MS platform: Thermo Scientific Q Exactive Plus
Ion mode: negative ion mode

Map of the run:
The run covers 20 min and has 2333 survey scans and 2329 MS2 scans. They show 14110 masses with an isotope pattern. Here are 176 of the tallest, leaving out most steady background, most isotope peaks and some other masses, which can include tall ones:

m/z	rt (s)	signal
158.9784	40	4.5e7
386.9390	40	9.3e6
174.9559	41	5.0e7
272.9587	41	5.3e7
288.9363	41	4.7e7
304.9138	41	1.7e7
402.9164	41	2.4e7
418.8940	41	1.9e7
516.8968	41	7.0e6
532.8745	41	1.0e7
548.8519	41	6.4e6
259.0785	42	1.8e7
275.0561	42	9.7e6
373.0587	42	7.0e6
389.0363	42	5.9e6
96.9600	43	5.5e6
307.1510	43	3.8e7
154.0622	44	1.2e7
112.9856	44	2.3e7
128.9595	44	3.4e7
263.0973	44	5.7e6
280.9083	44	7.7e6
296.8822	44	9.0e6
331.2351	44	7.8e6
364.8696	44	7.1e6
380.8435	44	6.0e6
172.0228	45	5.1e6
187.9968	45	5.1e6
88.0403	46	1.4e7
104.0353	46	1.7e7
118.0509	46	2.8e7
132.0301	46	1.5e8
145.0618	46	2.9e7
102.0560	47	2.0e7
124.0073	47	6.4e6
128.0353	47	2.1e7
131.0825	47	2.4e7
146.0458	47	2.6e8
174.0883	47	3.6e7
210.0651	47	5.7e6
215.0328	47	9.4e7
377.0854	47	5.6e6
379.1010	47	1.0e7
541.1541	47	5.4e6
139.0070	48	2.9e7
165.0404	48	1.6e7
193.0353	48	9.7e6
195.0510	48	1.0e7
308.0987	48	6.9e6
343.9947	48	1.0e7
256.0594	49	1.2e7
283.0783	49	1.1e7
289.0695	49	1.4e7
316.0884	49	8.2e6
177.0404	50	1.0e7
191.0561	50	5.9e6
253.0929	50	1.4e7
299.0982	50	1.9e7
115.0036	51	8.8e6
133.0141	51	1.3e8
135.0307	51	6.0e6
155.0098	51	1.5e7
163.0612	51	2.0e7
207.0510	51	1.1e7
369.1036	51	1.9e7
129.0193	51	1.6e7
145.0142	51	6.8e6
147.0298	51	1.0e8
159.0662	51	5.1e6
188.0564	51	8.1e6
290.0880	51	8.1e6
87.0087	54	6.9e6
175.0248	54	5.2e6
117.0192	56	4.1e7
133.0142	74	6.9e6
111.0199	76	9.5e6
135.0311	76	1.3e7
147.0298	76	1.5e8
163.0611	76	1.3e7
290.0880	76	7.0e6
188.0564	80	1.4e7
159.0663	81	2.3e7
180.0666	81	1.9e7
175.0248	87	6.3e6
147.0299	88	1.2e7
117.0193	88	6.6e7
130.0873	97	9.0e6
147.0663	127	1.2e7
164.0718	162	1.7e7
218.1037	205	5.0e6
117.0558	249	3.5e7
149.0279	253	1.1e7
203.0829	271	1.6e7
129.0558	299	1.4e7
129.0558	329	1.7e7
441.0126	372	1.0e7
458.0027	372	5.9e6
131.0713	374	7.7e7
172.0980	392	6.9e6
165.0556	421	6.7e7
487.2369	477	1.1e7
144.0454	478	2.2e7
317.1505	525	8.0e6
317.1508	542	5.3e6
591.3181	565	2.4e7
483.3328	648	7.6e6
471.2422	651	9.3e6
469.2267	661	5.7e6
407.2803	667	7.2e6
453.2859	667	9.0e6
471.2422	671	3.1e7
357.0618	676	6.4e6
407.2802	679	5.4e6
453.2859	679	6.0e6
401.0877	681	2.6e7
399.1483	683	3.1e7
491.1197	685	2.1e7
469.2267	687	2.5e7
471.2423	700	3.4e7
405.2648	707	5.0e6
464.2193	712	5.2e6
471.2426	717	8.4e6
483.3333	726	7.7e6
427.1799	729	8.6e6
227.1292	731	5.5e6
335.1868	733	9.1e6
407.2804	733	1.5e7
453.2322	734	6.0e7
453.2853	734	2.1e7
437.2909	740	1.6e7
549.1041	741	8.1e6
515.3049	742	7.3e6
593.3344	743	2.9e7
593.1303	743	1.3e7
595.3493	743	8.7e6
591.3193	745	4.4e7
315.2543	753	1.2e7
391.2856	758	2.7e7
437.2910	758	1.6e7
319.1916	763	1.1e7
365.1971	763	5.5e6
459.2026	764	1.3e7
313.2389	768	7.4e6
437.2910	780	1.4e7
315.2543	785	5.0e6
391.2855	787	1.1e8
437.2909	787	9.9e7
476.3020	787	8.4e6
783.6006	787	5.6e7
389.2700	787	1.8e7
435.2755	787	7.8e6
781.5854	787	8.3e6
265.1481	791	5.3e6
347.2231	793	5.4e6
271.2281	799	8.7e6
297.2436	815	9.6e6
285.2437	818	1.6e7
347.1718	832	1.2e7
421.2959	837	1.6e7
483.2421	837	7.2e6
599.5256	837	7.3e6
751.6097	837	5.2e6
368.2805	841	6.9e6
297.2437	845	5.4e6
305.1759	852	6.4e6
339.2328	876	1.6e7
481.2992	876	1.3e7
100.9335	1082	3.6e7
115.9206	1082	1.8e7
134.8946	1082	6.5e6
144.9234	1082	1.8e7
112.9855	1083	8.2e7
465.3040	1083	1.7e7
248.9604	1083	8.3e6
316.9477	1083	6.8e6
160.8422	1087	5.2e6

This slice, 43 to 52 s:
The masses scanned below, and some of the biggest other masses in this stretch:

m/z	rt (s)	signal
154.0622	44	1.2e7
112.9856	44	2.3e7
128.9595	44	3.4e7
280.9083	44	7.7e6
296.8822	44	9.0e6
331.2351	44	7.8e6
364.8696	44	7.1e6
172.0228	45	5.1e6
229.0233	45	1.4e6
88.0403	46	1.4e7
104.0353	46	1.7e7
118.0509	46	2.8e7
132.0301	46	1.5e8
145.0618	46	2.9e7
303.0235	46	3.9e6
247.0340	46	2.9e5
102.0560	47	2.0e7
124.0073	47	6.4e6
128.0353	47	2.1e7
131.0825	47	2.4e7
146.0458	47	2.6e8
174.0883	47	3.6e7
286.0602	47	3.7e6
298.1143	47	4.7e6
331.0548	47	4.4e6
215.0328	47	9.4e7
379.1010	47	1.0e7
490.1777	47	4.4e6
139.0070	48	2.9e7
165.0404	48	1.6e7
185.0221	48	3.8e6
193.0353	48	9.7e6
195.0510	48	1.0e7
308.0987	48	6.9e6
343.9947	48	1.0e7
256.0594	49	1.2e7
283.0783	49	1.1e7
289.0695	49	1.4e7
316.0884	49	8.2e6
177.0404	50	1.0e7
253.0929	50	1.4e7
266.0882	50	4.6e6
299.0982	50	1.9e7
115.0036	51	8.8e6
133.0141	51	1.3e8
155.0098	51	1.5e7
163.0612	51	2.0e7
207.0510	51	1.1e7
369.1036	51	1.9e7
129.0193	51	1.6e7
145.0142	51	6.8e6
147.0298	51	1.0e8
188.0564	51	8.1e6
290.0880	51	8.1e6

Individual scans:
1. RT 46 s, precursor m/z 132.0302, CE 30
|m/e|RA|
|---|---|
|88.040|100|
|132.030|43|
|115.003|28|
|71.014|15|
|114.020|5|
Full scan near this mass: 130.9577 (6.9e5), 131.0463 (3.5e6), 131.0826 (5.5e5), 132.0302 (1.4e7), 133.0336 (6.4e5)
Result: The ion is C4H6NO4-. Class: Carboxylic acids and derivatives.
Assigned peaks: 71.014 = C3H3O2-; 88.040 = C3H6NO2-; 114.020 = C4H4NO3-; 115.003 = C4H3O4-; 132.030 = C4H6NO4- (precursor)

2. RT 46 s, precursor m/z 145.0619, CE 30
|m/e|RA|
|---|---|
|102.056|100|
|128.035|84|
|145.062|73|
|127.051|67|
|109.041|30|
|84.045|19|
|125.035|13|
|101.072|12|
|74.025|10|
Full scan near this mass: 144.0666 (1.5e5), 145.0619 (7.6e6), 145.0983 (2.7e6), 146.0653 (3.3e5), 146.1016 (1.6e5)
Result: Neutral formula C5H10N2O3 ([M-H]-); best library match Glutamine, SMILES NC(=O)CCC(N)C(=O)O.
Assigned peaks: 74.025 = C2H4NO2- glycinate; 84.045 = C4H6NO-; 101.072 = C4H9N2O-; 102.056 = C4H8NO2-; 109.041 = C5H5N2O-; 127.051 = C5H7N2O2-; 128.035 = C5H6NO3-; 145.062 = C5H9N2O3- (precursor)

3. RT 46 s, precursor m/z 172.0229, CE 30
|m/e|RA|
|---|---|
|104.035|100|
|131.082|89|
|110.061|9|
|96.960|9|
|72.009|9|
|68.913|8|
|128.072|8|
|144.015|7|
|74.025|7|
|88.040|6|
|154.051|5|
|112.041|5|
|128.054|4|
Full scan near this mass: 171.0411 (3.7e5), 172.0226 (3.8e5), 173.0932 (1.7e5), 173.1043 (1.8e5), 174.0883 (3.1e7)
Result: No annotation.

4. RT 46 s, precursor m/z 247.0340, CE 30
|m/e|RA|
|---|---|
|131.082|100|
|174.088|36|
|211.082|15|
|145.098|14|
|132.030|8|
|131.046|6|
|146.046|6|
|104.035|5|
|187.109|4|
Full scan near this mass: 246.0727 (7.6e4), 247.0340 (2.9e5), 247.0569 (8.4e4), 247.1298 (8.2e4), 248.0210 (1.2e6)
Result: Unknown.

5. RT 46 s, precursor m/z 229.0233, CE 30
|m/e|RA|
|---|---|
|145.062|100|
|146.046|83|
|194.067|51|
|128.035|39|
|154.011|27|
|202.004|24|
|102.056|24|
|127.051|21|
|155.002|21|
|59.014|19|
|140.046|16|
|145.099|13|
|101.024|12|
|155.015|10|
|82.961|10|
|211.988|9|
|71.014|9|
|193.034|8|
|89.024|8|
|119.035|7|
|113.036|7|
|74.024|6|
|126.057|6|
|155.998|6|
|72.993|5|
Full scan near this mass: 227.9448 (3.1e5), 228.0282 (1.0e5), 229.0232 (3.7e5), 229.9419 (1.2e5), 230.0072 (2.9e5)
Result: Unassigned.

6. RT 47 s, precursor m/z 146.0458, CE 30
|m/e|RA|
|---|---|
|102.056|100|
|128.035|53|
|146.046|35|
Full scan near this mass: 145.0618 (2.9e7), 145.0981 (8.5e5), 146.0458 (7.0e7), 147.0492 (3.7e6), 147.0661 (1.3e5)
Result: The ion is C5H8NO4-. Class: Carboxylic acids and derivatives.
Assigned peaks: 102.056 = C4H8NO2-; 128.035 = C5H6NO3-; 146.046 = C5H8NO4- (precursor)

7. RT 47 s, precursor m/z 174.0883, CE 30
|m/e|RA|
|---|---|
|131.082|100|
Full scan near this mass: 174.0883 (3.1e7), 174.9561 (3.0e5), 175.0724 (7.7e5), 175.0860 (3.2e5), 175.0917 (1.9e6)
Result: [M-H]- of C6H13N3O3, probably Citrulline, NC(=O)NCCCC(N)C(=O)O.
Structure candidates for C6H13N3O3 [M-H]-, most likely first: Citrulline, NC(=O)NCCCC(N)C(=O)O 75%; something else 25%
Assigned peaks: 131.082 = C5H11N2O2-

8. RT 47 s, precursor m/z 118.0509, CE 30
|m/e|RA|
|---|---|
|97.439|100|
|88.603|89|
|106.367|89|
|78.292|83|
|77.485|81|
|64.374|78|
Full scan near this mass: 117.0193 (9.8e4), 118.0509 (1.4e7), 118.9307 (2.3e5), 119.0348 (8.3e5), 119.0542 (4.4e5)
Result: The ion is C4H8NO3-. This scan alone may not settle the call. Some main peaks are unassigned, so the spectrum may be mixed.

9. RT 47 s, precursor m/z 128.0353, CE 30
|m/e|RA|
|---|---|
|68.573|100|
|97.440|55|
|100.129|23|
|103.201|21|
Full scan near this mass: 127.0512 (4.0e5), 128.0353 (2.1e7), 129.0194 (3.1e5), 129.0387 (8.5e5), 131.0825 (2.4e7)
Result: Appears at about the same time as scan 2, which has this ion among its fragments, so it may be a piece broken off in the ion source. Without that clue: The ion is C5H6NO3-. May be an in-source fragment. Some main peaks are unassigned, so the spectrum may be mixed.

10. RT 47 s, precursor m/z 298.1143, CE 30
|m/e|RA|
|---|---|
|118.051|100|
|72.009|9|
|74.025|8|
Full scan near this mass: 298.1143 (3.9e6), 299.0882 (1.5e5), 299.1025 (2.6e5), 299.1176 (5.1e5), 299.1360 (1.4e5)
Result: The ion is C10H20NO9-.
Assigned peaks: 72.009 = C2H2NO2-; 74.025 = C2H4NO2-; 118.051 = C4H8NO3-

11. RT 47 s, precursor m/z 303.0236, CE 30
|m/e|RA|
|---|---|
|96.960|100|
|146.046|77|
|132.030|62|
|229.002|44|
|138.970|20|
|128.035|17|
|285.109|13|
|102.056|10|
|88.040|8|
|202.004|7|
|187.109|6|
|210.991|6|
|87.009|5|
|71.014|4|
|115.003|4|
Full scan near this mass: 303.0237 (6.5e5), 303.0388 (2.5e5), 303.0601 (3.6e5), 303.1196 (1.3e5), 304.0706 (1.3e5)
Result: Unassigned. The spectrum may be mixed.

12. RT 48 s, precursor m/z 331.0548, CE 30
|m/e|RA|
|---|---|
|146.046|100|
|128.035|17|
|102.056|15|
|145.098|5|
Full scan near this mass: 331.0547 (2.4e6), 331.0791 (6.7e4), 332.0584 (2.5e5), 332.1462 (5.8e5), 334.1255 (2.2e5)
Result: Formula candidates: C8H16N2O10P-, score 0.65. Under C8H16N2O10P-: fragment formulas: 146.046 C5H8NO4-, 145.098 C6H13N2O2-, 128.035 C5H6NO3-, 102.056 C4H8NO2-.

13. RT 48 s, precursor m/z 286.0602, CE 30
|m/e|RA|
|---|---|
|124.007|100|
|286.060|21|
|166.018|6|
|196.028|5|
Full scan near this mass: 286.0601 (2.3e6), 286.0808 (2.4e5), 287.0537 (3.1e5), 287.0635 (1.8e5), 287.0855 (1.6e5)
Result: Likely formula C8H17NO8S ([M-H]-, ion C8H16NO8S-).
Assigned peaks: 124.007 = C2H6NO3S-; 166.018 = C4H8NO4S-; 196.028 = C5H10NO5S-; 286.060 = C8H16NO8S- (precursor)

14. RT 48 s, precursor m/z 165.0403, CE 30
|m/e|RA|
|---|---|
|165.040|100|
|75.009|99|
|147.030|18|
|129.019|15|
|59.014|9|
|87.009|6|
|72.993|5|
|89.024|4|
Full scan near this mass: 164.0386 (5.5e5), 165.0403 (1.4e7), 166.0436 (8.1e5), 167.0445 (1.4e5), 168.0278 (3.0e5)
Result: The ion is C5H9O6-. Class: Organooxygen compounds.
Assigned peaks: 59.014 = C2H3O2-; 72.993 = C2HO3-; 75.009 = C2H3O3-; 87.009 = C3H3O3-; 89.024 = C3H5O3-; 129.019 = C5H5O4-; 147.030 = C5H7O5-; 165.040 = C5H9O6- (precursor)

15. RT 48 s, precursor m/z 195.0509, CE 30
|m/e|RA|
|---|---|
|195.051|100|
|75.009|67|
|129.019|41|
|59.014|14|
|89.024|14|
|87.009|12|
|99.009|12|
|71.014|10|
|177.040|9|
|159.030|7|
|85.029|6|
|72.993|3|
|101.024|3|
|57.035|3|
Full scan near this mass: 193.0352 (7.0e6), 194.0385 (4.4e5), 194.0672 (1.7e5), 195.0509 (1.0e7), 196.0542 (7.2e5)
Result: Formula C6H12O7, ion [M-H]-. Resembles Gluconic acid (O=C(O)C(O)C(O)C(O)C(O)CO) but not peak for peak; possibly an isomer.
Assigned peaks: 57.035 = C3H5O-; 59.014 = C2H3O2-; 71.014 = C3H3O2-; 72.993 = C2HO3-; 75.009 = C2H3O3-; 85.029 = C4H5O2-; 87.009 = C3H3O3-; 89.024 = C3H5O3-; 99.009 = C4H3O3-; 101.024 = C4H5O3-; 129.019 = C5H5O4-; 159.030 = C6H7O5-; 177.040 = C6H9O6-; 195.051 = C6H11O7- (precursor)

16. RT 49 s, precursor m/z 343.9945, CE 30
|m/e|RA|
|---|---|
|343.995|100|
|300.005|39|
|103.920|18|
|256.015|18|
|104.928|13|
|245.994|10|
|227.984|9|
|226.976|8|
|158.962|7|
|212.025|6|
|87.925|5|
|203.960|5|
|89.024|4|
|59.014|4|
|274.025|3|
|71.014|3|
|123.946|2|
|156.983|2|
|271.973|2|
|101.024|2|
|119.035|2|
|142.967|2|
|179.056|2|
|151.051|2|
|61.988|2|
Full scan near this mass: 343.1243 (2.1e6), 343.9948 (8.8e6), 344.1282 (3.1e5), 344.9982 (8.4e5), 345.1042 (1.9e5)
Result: Likely inorganic or metal-containing ion.

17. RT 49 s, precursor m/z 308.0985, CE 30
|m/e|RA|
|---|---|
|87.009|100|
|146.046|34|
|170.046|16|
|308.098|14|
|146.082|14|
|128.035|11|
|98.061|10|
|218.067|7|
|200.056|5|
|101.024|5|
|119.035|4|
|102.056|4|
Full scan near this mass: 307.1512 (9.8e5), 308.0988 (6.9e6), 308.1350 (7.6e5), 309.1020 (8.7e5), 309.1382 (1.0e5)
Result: Formula C11H19NO9, ion [M-H]-. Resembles N-acetylneuraminate (CC(=O)NC1C(O)CC(O)(C(=O)O)OC1C(O)C(O)CO) but not peak for peak; possibly an isomer. Ambiguous: Aceneuramic acid (CC(=O)NC(C(O)CC(=O)C(=O)O)C(O)C(O)C(O)CO) fits too. (Organic oxygen compounds / Organooxygen compounds).
Assigned peaks: 87.009 = C3H3O3-; 98.061 = C5H8NO-; 101.024 = C4H5O3-; 119.035 = C4H7O4-; 170.046 = C7H8NO4-; 308.098 = C11H18NO9- (precursor)

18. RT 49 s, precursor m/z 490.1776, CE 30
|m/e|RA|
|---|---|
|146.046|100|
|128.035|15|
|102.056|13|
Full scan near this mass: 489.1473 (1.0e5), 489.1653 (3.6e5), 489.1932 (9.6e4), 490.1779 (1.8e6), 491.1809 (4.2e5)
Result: Unassigned.

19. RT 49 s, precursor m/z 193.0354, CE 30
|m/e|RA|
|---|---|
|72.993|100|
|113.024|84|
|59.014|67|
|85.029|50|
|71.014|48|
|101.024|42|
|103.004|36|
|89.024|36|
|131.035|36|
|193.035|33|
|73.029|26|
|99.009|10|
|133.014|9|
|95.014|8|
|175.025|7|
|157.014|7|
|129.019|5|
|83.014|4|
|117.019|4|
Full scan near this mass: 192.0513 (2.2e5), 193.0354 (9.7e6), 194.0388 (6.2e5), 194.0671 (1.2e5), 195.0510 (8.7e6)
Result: [M-H]- of C6H10O7; a weak lead is 2,3,4,5-tetrahydroxy-6-oxohexanoic acid, O=CC(O)C(O)C(O)C(O)C(=O)O or something close to it. Class: Organooxygen compounds.
Assigned peaks: 59.014 = C2H3O2-; 71.014 = C3H3O2-; 72.993 = C2HO3-; 73.029 = C3H5O2-; 83.014 = C4H3O2-; 85.029 = C4H5O2-; 89.024 = C3H5O3-; 95.014 = C5H3O2-; 99.009 = C4H3O3-; 101.024 = C4H5O3-; 103.004 = C3H3O4-; 113.024 = C5H5O3-; 117.019 = C4H5O4-; 129.019 = C5H5O4-; 131.035 = C5H7O4-; 133.014 = C4H5O5-; 157.014 = C6H5O5-; 175.025 = C6H7O6-; 193.035 = C6H9O7- (precursor)

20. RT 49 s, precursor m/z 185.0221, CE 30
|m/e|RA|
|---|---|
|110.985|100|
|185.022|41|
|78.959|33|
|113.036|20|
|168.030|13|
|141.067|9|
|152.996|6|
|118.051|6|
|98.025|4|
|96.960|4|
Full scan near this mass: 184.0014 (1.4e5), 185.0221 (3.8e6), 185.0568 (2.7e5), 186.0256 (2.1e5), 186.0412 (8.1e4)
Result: The ion is C4H10O6P-. Class: Organic phosphoric acids and derivatives.
Assigned peaks: 78.959 = O3P-; 110.985 = CH4O4P-; 152.996 = C3H6O5P-; 185.022 = C4H10O6P- (precursor)

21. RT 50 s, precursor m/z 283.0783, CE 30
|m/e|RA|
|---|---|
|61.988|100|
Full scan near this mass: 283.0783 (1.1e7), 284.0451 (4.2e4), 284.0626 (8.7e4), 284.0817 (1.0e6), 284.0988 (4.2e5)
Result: Ion formula probably C8H15N2O9-. Class: Carboxylic acids and derivatives.

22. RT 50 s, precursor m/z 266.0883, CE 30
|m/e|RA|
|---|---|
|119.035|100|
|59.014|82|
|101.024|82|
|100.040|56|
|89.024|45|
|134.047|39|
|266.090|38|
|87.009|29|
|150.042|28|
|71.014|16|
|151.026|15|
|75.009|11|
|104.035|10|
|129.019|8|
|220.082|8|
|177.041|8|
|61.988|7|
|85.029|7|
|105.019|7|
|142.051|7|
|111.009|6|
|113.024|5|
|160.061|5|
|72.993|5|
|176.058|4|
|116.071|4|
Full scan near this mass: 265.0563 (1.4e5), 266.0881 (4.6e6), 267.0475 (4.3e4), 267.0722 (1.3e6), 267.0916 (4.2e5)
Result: C8H15NO6, [M+HCOO]-: N-acetylglucosamine or an isomer (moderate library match). CC(O)=NC1C(O)OC(CO)C(O)C1O The spectrum does not separate it from N-Acetyl-D-Mannosamine (CC(O)=NC(C=O)C(O)C(O)C(O)CO).
Assigned peaks: 59.014 = C2H3O2-; 71.014 = C3H3O2-; 72.993 = C2HO3-; 89.024 = C3H5O3-; 100.040 = C4H6NO2-; 101.024 = C4H5O3-; 119.035 = C4H7O4-; 142.051 = C6H8NO3-; 160.061 = C6H10NO4-; 266.090 = C9H16NO8- (precursor)

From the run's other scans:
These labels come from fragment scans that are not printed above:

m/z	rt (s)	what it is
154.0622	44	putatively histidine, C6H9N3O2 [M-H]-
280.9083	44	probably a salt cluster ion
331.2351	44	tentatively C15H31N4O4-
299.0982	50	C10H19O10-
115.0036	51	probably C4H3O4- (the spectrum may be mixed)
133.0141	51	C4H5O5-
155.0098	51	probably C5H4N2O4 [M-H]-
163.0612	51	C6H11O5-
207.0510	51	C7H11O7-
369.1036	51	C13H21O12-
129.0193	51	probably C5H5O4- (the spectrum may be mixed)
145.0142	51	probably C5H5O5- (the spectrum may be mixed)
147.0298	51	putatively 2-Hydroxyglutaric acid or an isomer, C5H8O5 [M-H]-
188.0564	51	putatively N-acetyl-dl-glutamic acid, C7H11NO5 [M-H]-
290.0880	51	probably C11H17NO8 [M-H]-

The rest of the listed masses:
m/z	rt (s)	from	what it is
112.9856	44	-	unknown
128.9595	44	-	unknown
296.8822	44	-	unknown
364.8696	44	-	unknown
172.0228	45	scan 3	unknown
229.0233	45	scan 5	unknown
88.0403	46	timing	probably an in-source fragment of the molecule that gives 132.0301 (C4H6NO4-)
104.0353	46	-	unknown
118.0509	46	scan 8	probably C4H8NO3- (the spectrum may be mixed)
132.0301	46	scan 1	C4H6NO4-
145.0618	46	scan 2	putatively Glutamine, C5H10N2O3 [M-H]-
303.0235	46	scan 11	unknown
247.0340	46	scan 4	unknown
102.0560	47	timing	probably an in-source fragment of the molecule that gives 145.0618 (putatively Glutamine)
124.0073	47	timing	probably an in-source fragment of the molecule that gives 286.0602 (C8H17NO8S)
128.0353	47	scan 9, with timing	C5H6NO3-, probably an in-source fragment of the molecule that gives 145.0618 (putatively Glutamine)
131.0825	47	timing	probably an in-source fragment of the molecule that gives 174.0883 (likely Citrulline)
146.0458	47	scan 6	C5H8NO4-
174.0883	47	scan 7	likely Citrulline, C6H13N3O3 [M-H]-
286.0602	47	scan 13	probably C8H17NO8S [M-H]-
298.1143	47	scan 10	C10H20NO9-
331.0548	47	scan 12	unknown
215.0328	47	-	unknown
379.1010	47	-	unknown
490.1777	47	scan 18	unknown
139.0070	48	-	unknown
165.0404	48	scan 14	C5H9O6-
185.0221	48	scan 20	C4H10O6P-
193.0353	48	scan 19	tentatively 2,3,4,5-tetrahydroxy-6-oxohexanoic acid or an isomer, C6H10O7 [M-H]-
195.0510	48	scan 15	tentatively Gluconic acid or an isomer, C6H12O7 [M-H]-
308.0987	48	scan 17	tentatively N-acetylneuraminate or an isomer, C11H19NO9 [M-H]-
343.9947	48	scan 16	probably an inorganic or metal-containing ion
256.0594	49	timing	probably [M+Cl]- of the molecule that gives 266.0882 (tentatively N-acetylglucosamine or an isomer)
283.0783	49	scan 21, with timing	probably [M+NO3]- of the molecule that gives 266.0882 (tentatively N-acetylglucosamine or an isomer)
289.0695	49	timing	probably [M+Cl]- of the molecule that gives 299.0982 (C9H18O8)
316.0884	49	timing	probably [M+NO3]- of the molecule that gives 299.0982 (C9H18O8)
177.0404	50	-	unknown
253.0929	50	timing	probably [M-H]- of the molecule that gives 299.0982 (C9H18O8)
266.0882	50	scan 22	tentatively N-acetylglucosamine or an isomer, C8H15NO6 [M+HCOO]-

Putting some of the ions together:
- At 46 s, 3 masses probably come from one molecule, putatively Glutamine (C5H10N2O3): 145.0618 [M-H]-, 102.0560 fragment and 128.0353 fragment.
- At 47 s, 2 masses probably come from one molecule, likely Citrulline (C6H13N3O3): 174.0883 [M-H]- and 131.0825 fragment.
- At 47 s, 2 masses probably come from one molecule, C8H17NO8S: 286.0602 [M-H]- and 124.0073 fragment.
- At 50 s, 3 masses probably come from one molecule, tentatively N-acetylglucosamine or an isomer (C8H15NO6): 266.0882 [M+HCOO]-, 256.0594 [M+Cl]- and 283.0783 [M+NO3]-.
- At 50 s, 4 masses probably come from one molecule, C9H18O8: 299.0982 [M+HCOO]-, 253.0929 [M-H]-, 289.0695 [M+Cl]- and 316.0884 [M+NO3]-.